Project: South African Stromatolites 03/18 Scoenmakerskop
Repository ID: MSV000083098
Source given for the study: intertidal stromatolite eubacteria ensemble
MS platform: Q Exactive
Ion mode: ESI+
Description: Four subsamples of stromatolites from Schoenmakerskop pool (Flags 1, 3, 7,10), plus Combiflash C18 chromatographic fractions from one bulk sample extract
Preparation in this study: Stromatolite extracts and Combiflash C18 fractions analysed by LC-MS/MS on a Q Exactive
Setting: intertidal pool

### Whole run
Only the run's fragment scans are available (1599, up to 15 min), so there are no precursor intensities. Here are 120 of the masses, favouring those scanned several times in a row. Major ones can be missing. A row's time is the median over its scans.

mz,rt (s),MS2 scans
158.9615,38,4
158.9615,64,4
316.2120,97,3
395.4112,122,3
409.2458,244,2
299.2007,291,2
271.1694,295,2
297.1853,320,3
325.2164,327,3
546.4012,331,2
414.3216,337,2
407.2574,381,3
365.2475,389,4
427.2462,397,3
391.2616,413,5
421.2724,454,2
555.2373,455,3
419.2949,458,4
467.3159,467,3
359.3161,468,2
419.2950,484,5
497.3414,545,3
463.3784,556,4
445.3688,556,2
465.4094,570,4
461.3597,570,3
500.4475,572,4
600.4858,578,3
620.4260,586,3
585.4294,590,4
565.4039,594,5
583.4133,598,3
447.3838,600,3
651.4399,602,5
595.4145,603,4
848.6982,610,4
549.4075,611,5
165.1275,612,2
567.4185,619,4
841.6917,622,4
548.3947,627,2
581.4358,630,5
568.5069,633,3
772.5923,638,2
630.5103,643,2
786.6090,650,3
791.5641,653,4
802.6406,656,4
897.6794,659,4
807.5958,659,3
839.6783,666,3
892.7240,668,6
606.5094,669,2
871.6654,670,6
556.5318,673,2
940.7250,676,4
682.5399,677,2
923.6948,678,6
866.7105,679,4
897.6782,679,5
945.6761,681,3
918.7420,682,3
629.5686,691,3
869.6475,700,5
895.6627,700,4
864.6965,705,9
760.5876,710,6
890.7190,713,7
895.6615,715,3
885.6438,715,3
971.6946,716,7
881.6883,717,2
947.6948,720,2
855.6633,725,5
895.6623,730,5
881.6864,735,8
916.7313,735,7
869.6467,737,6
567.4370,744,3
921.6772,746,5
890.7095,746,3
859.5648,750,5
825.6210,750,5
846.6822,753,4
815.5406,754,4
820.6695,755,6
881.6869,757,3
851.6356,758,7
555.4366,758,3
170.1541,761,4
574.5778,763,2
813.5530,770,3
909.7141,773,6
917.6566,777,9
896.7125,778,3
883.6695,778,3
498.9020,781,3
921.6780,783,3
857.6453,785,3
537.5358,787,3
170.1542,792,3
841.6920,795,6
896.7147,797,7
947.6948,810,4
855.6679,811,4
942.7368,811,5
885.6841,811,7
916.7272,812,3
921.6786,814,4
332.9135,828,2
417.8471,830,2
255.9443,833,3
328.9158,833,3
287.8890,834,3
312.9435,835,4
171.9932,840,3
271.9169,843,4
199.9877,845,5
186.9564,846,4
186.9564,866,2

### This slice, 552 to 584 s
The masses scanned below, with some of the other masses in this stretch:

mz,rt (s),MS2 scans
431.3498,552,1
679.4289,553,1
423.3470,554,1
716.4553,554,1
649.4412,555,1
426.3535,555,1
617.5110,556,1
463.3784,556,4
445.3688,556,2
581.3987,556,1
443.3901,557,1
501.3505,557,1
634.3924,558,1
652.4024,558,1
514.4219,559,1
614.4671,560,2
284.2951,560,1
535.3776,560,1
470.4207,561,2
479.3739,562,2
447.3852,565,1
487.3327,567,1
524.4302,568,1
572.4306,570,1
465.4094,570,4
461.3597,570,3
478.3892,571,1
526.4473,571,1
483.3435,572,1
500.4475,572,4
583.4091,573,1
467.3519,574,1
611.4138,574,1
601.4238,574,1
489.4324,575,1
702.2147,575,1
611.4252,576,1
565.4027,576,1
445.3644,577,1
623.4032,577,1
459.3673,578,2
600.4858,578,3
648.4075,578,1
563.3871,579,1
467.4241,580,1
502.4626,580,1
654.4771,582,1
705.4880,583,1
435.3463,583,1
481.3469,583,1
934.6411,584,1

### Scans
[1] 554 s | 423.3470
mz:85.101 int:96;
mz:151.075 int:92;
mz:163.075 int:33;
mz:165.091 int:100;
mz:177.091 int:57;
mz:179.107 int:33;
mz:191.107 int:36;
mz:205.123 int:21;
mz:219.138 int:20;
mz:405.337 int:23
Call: Best ion formula, uncertain: C26H47O4+.
Annotated peaks: 85.101: C6H13+; 151.075: C9H11O2+; 163.075: C10H11O2+; 165.091: C10H13O2+; 177.091: C11H13O2+; 179.107: C11H15O2+; 191.107: C12H15O2+; 205.123: C13H17O2+; 219.138: C14H19O2+; 405.337: C26H45O3+ loss of H2O

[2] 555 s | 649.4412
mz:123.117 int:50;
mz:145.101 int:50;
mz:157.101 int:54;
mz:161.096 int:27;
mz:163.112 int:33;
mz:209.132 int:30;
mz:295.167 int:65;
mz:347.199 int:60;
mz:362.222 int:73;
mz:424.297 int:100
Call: Small ions: 163.112 C11H15O+, 157.101 C12H13+, 145.101 C11H13+, 123.117 C9H15+.

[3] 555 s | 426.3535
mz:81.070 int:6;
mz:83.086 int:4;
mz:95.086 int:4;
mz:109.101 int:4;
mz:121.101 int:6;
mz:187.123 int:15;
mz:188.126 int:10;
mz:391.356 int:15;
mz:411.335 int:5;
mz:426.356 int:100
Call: Small ions: 109.101 C8H13+, 95.086 C7H11+, 83.086 C6H11+, 81.070 C6H9+.

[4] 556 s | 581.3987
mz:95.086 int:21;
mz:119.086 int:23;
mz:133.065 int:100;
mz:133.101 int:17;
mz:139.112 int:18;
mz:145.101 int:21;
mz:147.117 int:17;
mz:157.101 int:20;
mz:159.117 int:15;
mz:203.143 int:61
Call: Ion C40H53O3+, likely [M+H]+ of C40H52O3; structure open. Likely class: Prenol lipids.
Annotated peaks: 95.086: C7H11+; 119.086: C9H11+; 133.065: C9H9O+; 133.101: C10H13+; 139.112: C9H15O+; 145.101: C11H13+; 147.117: C11H15+; 157.101: C12H13+; 159.117: C12H15+; 203.143: C14H19O+
Candidates for C40H52O3 [M+H]+, with the chance of each: 0.15 Phoenicoxanthin, CC(C=CC=C(C)C=CC1=C(C)C(=O)CCC1(C)C)=CC=CC=C(C)C=CC=C(C)C=CC1=C(C)C(=O)C(O)CC1(C)C; 0.85 something else

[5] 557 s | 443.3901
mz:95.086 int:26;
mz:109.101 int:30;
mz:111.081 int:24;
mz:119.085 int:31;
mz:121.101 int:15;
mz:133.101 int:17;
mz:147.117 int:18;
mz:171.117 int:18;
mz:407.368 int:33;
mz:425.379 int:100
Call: Ion C30H51O2+, likely [M+H]+ of C30H50O2; structure open. Likely class: Steroids and steroid derivatives.
Annotated peaks: 95.086: C7H11+; 109.101: C8H13+; 111.081: C7H11O+; 119.085: C9H11+; 133.101: C10H13+; 147.117: C11H15+; 171.117: C13H15+; 407.368: C30H47+ loss of 2 H2O; 425.379: C30H49O+ loss of H2O

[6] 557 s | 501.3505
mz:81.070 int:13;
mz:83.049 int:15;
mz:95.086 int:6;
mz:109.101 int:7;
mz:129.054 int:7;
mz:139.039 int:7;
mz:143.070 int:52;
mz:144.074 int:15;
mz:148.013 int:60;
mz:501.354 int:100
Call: Small ions: 143.070 C7H11O3+, 129.054 C6H9O3+, 109.101 C8H13+, 95.086 C7H11+, 83.049 C5H7O+, 81.070 C6H9+.

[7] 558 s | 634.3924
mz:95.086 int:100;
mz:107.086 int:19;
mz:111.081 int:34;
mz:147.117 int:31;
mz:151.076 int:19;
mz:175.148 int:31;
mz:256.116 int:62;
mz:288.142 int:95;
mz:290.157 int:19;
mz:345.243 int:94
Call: Best ion formula, uncertain: C39H56NO4S+.
Annotated peaks: 95.086: C7H11+; 107.086: C8H11+; 111.081: C7H11O+; 147.117: C11H15+; 151.076: C9H11O2+; 175.148: C13H19+; 256.116: C16H18NS+; 288.142: C17H22NOS+; 290.157: C17H24NOS+; 345.243: C22H33O3+
Candidates for C39H55NO4S [M+H]+, with the chance of each: 0.21 C=C(C)C1CCC2(C(C)=O)CCC3(C)C(CCC4C5(C)CC=C(c6ccc(C(=O)NS(C)(=O)=O)cc6)C(C)(C)C5CCC43C)C12; 0.79 something else

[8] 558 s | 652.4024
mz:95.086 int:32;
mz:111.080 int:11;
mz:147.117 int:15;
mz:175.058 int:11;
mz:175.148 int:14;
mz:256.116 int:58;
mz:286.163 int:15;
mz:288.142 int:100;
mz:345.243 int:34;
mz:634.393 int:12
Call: Mass differences fit H2O to 634.393. Small ions: 147.117 C11H15+, 111.080 C7H11O+, 95.086 C7H11+. Formula candidates: C39H58NO5S+ 0.10.

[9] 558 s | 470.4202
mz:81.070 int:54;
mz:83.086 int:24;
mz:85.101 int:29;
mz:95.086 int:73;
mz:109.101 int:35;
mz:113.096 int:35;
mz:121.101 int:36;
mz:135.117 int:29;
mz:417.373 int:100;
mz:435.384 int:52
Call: Ion C28H56NO4+, likely [M+NH4]+ of C28H52O4; structure open.
Annotated peaks: 81.070: C6H9+; 83.086: C6H11+; 85.101: C6H13+; 95.086: C7H11+; 109.101: C8H13+; 113.096: C7H13O+; 135.117: C10H15+; 417.373: C28H49O2+ loss of 2 H2O + NH3; 435.384: C28H51O3+ loss of H2O + NH3

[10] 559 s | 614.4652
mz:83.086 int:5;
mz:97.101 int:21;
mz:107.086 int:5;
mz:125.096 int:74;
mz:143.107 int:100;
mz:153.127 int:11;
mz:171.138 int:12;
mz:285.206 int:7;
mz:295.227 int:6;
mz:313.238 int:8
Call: Small ions: 171.138 C10H19O2+, 153.127 C10H17O+, 143.107 C8H15O2+, 125.096 C8H13O+, 97.101 C7H13+. Formula candidates: C34H64NO8+ 0.26.

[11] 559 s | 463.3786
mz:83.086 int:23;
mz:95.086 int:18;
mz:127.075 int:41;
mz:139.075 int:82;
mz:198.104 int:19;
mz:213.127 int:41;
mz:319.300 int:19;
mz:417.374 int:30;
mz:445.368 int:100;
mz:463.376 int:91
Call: Composition C29H51O4+; not identified further.
Annotated peaks: 83.086: C6H11+; 95.086: C7H11+; 127.075: C7H11O2+; 139.075: C8H11O2+; 198.104: C14H14O+•; 213.127: C15H17O+; 319.300: C22H39O+ loss of C7H12O3; 417.374: C28H49O2+ loss of CH2O2; 445.368: C29H49O3+ loss of H2O; 463.376: precursor

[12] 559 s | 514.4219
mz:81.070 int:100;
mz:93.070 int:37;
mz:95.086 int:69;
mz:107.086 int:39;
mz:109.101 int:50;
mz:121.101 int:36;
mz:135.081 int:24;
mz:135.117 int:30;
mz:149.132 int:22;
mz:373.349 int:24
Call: Best ion formula, uncertain: C31H57NNaO3+. Another ion of the same compound would help confirm this.
Annotated peaks: 81.070: C6H9+; 93.070: C7H9+; 95.086: C7H11+; 107.086: C8H11+; 109.101: C8H13+; 135.081: C9H11O+; 135.117: C10H15+; 149.132: C11H17+

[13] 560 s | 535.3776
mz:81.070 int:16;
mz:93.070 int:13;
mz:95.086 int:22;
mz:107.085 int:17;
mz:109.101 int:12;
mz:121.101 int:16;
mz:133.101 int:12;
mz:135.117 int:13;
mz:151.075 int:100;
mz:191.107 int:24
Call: Best ion formula, uncertain: C35H51O4+.
Annotated peaks: 81.070: C6H9+; 93.070: C7H9+; 95.086: C7H11+; 107.085: C8H11+; 109.101: C8H13+; 133.101: C10H13+; 135.117: C10H15+; 151.075: C9H11O2+; 191.107: C12H15O2+

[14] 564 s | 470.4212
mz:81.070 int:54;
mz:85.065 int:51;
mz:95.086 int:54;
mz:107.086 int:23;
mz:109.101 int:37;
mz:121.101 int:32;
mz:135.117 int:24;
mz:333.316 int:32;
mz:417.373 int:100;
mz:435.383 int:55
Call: Composition C28H56NO4+; not identified further.
Annotated peaks: 81.070: C6H9+; 85.065: C5H9O+; 95.086: C7H11+; 107.086: C8H11+; 109.101: C8H13+; 135.117: C10H15+; 417.373: C28H49O2+ loss of 2 H2O + NH3; 435.383: C28H51O3+ loss of H2O + NH3

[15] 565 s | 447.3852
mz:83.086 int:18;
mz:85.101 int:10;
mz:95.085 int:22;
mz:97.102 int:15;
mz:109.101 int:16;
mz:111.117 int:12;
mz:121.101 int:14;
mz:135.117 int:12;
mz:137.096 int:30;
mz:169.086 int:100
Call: Formula candidates: C29H51O3+ 0.63. Assuming C29H51O3+: assigned ions: 169.086 C9H13O3+, 137.096 C9H13O+, 135.117 C10H15+, 111.117 C8H15+, 109.101 C8H13+, 97.102 C7H13+, 95.085 C7H11+, 85.101 C6H13+, 83.086 C6H11+.

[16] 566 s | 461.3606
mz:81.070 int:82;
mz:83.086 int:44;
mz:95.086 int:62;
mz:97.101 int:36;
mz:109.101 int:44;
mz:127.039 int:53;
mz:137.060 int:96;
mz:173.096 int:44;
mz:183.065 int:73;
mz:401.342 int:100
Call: Composition C29H49O4+; not identified further.
Annotated peaks: 81.070: C6H9+; 83.086: C6H11+; 95.086: C7H11+; 97.101: C7H13+; 109.101: C8H13+; 127.039: C6H7O3+; 137.060: C8H9O2+; 173.096: C12H13O+; 183.065: C9H11O4+; 401.342: C27H45O2+ loss of C2H4O2

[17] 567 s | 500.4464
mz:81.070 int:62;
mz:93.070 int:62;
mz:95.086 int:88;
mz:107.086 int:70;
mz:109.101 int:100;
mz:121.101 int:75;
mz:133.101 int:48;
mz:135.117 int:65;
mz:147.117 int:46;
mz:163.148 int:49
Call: Composition C33H58NO2+; not identified further. Likely class: Prenol lipids.
Annotated peaks: 81.070: C6H9+; 93.070: C7H9+; 95.086: C7H11+; 107.086: C8H11+; 109.101: C8H13+; 133.101: C10H13+; 135.117: C10H15+; 147.117: C11H15+; 163.148: C12H19+

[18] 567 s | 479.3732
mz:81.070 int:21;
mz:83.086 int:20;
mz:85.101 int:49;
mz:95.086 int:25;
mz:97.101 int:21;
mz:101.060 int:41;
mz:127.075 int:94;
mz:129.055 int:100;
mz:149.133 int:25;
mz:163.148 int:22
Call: Best ion formula, uncertain: C29H51O5+.
Annotated peaks: 81.070: C6H9+; 83.086: C6H11+; 85.101: C6H13+; 95.086: C7H11+; 97.101: C7H13+; 101.060: C5H9O2+; 127.075: C7H11O2+; 129.055: C6H9O3+; 149.133: C11H17+; 163.148: C12H19+

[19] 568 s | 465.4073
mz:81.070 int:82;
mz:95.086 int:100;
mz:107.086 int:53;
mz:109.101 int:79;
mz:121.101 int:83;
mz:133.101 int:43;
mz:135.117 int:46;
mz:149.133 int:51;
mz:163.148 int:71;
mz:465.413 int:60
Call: Small ions: 163.148 C12H19+, 149.133 C11H17+, 135.117 C10H15+, 133.101 C10H13+, 109.101 C8H13+, 107.086 C8H11+, 95.086 C7H11+, 81.070 C6H9+. Formula candidates: C28H53N2O3+ 0.21.

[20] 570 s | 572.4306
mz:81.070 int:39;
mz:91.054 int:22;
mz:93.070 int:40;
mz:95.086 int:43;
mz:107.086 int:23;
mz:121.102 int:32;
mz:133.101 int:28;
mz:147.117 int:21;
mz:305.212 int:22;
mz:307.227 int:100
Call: Best ion formula, uncertain: C35H58NO5+.
Annotated peaks: 81.070: C6H9+; 91.054: C7H7+; 93.070: C7H9+; 95.086: C7H11+; 107.086: C8H11+; 133.101: C10H13+; 147.117: C11H15+; 305.212: C19H29O3+; 307.227: C19H31O3+

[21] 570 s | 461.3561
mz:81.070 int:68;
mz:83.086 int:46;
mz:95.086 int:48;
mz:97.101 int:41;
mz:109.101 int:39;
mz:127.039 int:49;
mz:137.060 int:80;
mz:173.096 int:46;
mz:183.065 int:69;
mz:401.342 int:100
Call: Small ions: 127.039 C6H7O3+, 109.101 C8H13+, 97.101 C7H13+, 95.086 C7H11+, 83.086 C6H11+, 81.070 C6H9+.

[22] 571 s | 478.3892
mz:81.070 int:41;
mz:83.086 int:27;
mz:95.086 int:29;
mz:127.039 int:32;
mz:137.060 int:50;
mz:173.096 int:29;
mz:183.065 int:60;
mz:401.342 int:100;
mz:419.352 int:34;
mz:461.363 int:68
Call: Ion C29H52NO4+, likely [M+NH4]+ of C29H48O4; structure open.
Annotated peaks: 81.070: C6H9+; 83.086: C6H11+; 95.086: C7H11+; 127.039: C6H7O3+; 137.060: C8H9O2+; 173.096: C12H13O+; 183.065: C9H11O4+; 401.342: C27H45O2+ loss of C2H7NO2; 419.352: C27H47O3+ loss of C2H5NO; 461.363: C29H49O4+ loss of NH3

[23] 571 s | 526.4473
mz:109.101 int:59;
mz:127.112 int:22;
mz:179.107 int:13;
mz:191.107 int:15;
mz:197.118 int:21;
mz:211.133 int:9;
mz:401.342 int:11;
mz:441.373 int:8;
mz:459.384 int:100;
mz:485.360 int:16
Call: Best ion formula, uncertain: C31H60NO5+.
Annotated peaks: 109.101: C8H13+; 127.112: C8H15O+; 179.107: C11H15O2+; 191.107: C12H15O2+; 197.118: C11H17O3+; 211.133: C12H19O3+; 441.373: C30H49O2+; 459.384: C30H51O3+

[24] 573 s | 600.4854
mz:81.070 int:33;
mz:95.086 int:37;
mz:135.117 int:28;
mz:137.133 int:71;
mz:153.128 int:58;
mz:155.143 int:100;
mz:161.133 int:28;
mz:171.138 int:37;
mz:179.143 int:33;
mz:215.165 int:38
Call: Formula candidates: C34H66NO7+ 0.55. Assuming C34H66NO7+: fragments: 215.165 C12H23O3+, 179.143 C12H19O+, 171.138 C10H19O2+, 161.133 C12H17+, 155.143 C10H19O+, 153.128 C10H17O+, 137.133 C10H17+, 135.117 C10H15+, 95.086 C7H11+, 81.070 C6H9+.

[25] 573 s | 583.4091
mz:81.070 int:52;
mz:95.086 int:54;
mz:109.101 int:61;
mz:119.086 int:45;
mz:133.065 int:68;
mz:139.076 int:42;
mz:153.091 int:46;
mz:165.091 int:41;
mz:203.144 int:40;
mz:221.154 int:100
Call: Small ions: 119.086 C9H11+, 109.101 C8H13+, 95.086 C7H11+, 81.070 C6H9+.

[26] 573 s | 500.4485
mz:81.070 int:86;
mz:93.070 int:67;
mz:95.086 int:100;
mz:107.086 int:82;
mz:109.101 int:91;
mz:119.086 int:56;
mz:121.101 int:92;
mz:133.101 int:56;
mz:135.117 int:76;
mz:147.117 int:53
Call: Ion C33H58NO2+, likely [M+NH4]+ of C33H54O2; structure open. Likely class: Prenol lipids.
Annotated peaks: 81.070: C6H9+; 93.070: C7H9+; 95.086: C7H11+; 107.086: C8H11+; 109.101: C8H13+; 119.086: C9H11+; 133.101: C10H13+; 135.117: C10H15+; 147.117: C11H15+

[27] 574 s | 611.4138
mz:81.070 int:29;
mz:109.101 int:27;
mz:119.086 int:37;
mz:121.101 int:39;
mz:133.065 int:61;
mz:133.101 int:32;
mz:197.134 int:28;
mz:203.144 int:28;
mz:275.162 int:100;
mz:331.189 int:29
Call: Small ions: 133.101 C10H13+, 119.086 C9H11+, 109.101 C8H13+, 81.070 C6H9+. Formula candidates: C32H60NaO9+ 0.11.

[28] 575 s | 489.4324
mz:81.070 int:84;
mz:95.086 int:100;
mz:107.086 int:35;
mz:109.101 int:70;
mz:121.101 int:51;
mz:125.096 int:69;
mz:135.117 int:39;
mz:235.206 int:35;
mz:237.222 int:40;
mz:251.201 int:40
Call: Formula candidates: C32H57O3+ 0.51. Top candidate: [M+H]+ of C32H56O3. Assuming C32H57O3+: peaks explained: 251.201 C16H27O2+, 237.222 C16H29O+, 235.206 C16H27O+, 135.117 C10H15+, 125.096 C8H13O+, 109.101 C8H13+, 107.086 C8H11+, 95.086 C7H11+, 81.070 C6H9+. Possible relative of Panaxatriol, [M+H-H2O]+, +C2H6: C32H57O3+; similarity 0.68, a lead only.

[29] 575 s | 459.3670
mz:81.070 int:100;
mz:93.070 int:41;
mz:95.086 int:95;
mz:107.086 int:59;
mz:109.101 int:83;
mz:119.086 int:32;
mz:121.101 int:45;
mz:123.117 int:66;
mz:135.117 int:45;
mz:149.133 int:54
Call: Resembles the [M+H-H2O]+ spectrum of Protopanaxadiol (CC(C)=CCCC(C)(O)C1CCC2(C)C1C(O)CC1C3(C)CCC(O)C(C)(C)C3CCC12C, m/z 443.3884); the precursor differs by +S -O. That gives C30H51OS+. Treat the relationship as a lead only.
Annotated peaks: 81.070: C6H9+; 93.070: C7H9+; 95.086: C7H11+; 107.086: C8H11+; 109.101: C8H13+; 119.086: C9H11+; 123.117: C9H15+; 135.117: C10H15+; 149.133: C11H17+

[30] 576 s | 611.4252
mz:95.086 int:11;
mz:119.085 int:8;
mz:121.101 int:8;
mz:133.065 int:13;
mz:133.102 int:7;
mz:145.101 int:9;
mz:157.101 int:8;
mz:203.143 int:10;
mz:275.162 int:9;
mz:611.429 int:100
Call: Small ions: 157.101 C12H13+, 145.101 C11H13+, 133.102 C10H13+, 119.085 C9H11+, 95.086 C7H11+.

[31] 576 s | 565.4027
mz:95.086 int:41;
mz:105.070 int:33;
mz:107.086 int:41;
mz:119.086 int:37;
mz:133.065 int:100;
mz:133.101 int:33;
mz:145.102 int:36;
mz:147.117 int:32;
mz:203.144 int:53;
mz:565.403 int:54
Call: [M+H]+ of C40H52O2. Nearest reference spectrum Canthaxanthin (Euglenanone), CC(C=CC=C(C)C=CC1=C(C)C(=O)CCC1(C)C)=CC=CC=C(C)C=CC=C(C)C=CC1=C(C)C(=O)CCC1(C)C; the fit is partial, so an isomer is as likely.
Annotated peaks: 95.086: C7H11+; 105.070: C8H9+; 107.086: C8H11+; 119.086: C9H11+; 133.065: C9H9O+; 133.101: C10H13+; 145.102: C11H13+; 147.117: C11H15+; 203.144: C14H19O+; 565.403: precursor

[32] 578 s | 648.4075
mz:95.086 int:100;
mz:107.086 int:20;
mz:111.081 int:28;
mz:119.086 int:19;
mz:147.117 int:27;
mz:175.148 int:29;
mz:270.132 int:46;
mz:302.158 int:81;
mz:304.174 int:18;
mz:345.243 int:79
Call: Small ions: 147.117 C11H15+, 119.086 C9H11+, 111.081 C7H11O+, 107.086 C8H11+, 95.086 C7H11+. Formula candidates: C34H59NNaO9+ 0.13.

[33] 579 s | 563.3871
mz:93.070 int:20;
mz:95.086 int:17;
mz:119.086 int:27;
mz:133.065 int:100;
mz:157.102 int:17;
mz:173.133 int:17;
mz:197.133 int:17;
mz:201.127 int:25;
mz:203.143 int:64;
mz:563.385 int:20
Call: Best ion formula, uncertain: C40H51O2+. Another ion of the same compound would help confirm this.
Annotated peaks: 93.070: C7H9+; 95.086: C7H11+; 119.086: C9H11+; 133.065: C9H9O+; 157.102: C12H13+; 173.133: C13H17+; 197.133: C15H17+; 201.127: C14H17O+; 203.143: C14H19O+; 563.385: precursor

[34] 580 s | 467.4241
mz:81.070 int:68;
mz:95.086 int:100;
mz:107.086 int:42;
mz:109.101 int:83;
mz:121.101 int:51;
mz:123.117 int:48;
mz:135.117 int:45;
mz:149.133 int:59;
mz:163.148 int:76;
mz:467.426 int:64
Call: Composition C33H55O+; not identified further.
Annotated peaks: 81.070: C6H9+; 95.086: C7H11+; 107.086: C8H11+; 109.101: C8H13+; 123.117: C9H15+; 135.117: C10H15+; 149.133: C11H17+; 163.148: C12H19+; 467.426: precursor

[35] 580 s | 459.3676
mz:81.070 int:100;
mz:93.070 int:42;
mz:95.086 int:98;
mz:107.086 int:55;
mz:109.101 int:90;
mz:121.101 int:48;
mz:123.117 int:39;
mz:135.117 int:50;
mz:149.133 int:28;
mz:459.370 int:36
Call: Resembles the [M+H-H2O]+ spectrum of Protopanaxadiol (CC(C)=CCCC(C)(O)C1CCC2(C)C1C(O)CC1C3(C)CCC(O)C(C)(C)C3CCC12C, m/z 443.3884); the precursor differs by +S -O. Ion formula C30H51OS+. The formula is firmer than the structure.
Annotated peaks: 81.070: C6H9+; 93.070: C7H9+; 95.086: C7H11+; 107.086: C8H11+; 109.101: C8H13+; 123.117: C9H15+; 135.117: C10H15+; 149.133: C11H17+; 459.370: precursor

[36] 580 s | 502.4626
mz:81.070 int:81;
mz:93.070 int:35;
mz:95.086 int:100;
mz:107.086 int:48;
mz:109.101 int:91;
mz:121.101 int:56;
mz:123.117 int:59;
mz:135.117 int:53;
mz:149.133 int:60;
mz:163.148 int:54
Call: Ion C33H60NO2+, likely [M+NH4]+ of C33H56O2; structure open. Likely class: Prenol lipids.
Annotated peaks: 81.070: C6H9+; 93.070: C7H9+; 95.086: C7H11+; 107.086: C8H11+; 109.101: C8H13+; 123.117: C9H15+; 135.117: C10H15+; 149.133: C11H17+; 163.148: C12H19+

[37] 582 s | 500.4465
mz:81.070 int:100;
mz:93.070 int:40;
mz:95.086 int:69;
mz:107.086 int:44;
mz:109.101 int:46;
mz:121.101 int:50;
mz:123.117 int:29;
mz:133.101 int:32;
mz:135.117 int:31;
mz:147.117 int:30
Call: Ion C33H58NO2+, likely [M+NH4]+ of C33H54O2; structure open.
Annotated peaks: 81.070: C6H9+; 93.070: C7H9+; 95.086: C7H11+; 107.086: C8H11+; 109.101: C8H13+; 123.117: C9H15+; 133.101: C10H13+; 135.117: C10H15+; 147.117: C11H15+

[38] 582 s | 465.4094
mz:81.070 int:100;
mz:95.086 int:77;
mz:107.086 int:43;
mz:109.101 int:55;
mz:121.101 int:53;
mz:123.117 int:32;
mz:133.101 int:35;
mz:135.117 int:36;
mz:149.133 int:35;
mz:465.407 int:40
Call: Comes out with scan 26, and together they fit one molecule, C33H54O2, as [M+NH4]+ there and [M+H-H2O]+ here. So this ion is probably C33H53O+.
Annotated peaks: 81.070: C6H9+; 95.086: C7H11+; 107.086: C8H11+; 109.101: C8H13+; 123.117: C9H15+; 133.101: C10H13+; 135.117: C10H15+; 149.133: C11H17+; 465.407: precursor

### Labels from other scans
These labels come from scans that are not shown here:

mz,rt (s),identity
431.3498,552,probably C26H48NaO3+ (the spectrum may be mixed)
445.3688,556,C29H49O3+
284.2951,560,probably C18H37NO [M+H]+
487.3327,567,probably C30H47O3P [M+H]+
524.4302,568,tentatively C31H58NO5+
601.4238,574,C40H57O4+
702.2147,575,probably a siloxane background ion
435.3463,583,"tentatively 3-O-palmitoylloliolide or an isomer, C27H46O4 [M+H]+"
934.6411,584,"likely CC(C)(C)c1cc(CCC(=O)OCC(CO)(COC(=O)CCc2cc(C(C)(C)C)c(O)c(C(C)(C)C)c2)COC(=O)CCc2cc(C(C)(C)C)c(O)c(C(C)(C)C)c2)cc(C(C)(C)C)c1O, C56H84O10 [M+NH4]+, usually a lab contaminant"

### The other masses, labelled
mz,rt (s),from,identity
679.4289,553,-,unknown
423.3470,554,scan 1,tentatively C26H47O4+
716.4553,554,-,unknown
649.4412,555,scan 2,unknown
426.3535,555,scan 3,unknown
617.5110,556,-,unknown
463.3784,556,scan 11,C29H51O4+
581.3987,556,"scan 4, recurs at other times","probably C40H52O3 [M+H]+ (perhaps background, or a peak's tail)"
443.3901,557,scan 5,probably C30H50O2 [M+H]+
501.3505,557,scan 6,unknown
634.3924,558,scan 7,tentatively C39H56NO4S+
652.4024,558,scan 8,unknown
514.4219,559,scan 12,tentatively C31H57NNaO3+
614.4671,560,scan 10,unknown
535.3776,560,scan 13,tentatively C35H51O4+
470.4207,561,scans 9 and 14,probably C28H52O4 [M+NH4]+
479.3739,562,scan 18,tentatively C29H51O5+
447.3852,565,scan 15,unknown
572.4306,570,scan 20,tentatively C35H58NO5+
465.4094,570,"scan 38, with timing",probably [M+H-H2O]+ of the molecule that gives 500.4475 (C33H54O2)
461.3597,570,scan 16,C29H49O4+
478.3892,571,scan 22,probably C29H48O4 [M+NH4]+
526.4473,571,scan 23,tentatively C31H60NO5+
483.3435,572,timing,probably [M+Na]+ of the molecule that gives 478.3892 (C29H48O4)
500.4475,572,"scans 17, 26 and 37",probably C33H54O2 [M+NH4]+
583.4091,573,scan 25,unknown
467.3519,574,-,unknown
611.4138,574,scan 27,unknown
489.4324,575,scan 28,unknown
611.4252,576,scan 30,unknown
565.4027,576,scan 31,"tentatively Canthaxanthin (Euglenanone) or an isomer, C40H52O2 [M+H]+"
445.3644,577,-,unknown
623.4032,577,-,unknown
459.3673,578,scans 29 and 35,C30H51OS+
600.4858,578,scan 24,unknown
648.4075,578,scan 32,unknown
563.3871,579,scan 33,tentatively C40H51O2+
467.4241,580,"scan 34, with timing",probably [M+H-H2O]+ of the molecule that gives 502.4626 (C33H56O2)
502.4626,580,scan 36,probably C33H56O2 [M+NH4]+
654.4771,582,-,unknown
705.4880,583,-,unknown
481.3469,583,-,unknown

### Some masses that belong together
- At 571 s, 2 masses probably come from one molecule, C29H48O4: 478.3892 [M+NH4]+ and 483.3435 [M+Na]+.
- At 572 s, 2 masses probably come from one molecule, C33H54O2: 500.4475 [M+NH4]+ and 465.4094 [M+H-H2O]+.
- At 580 s, 2 masses probably come from one molecule, C33H56O2: 502.4626 [M+NH4]+ and 467.4241 [M+H-H2O]+.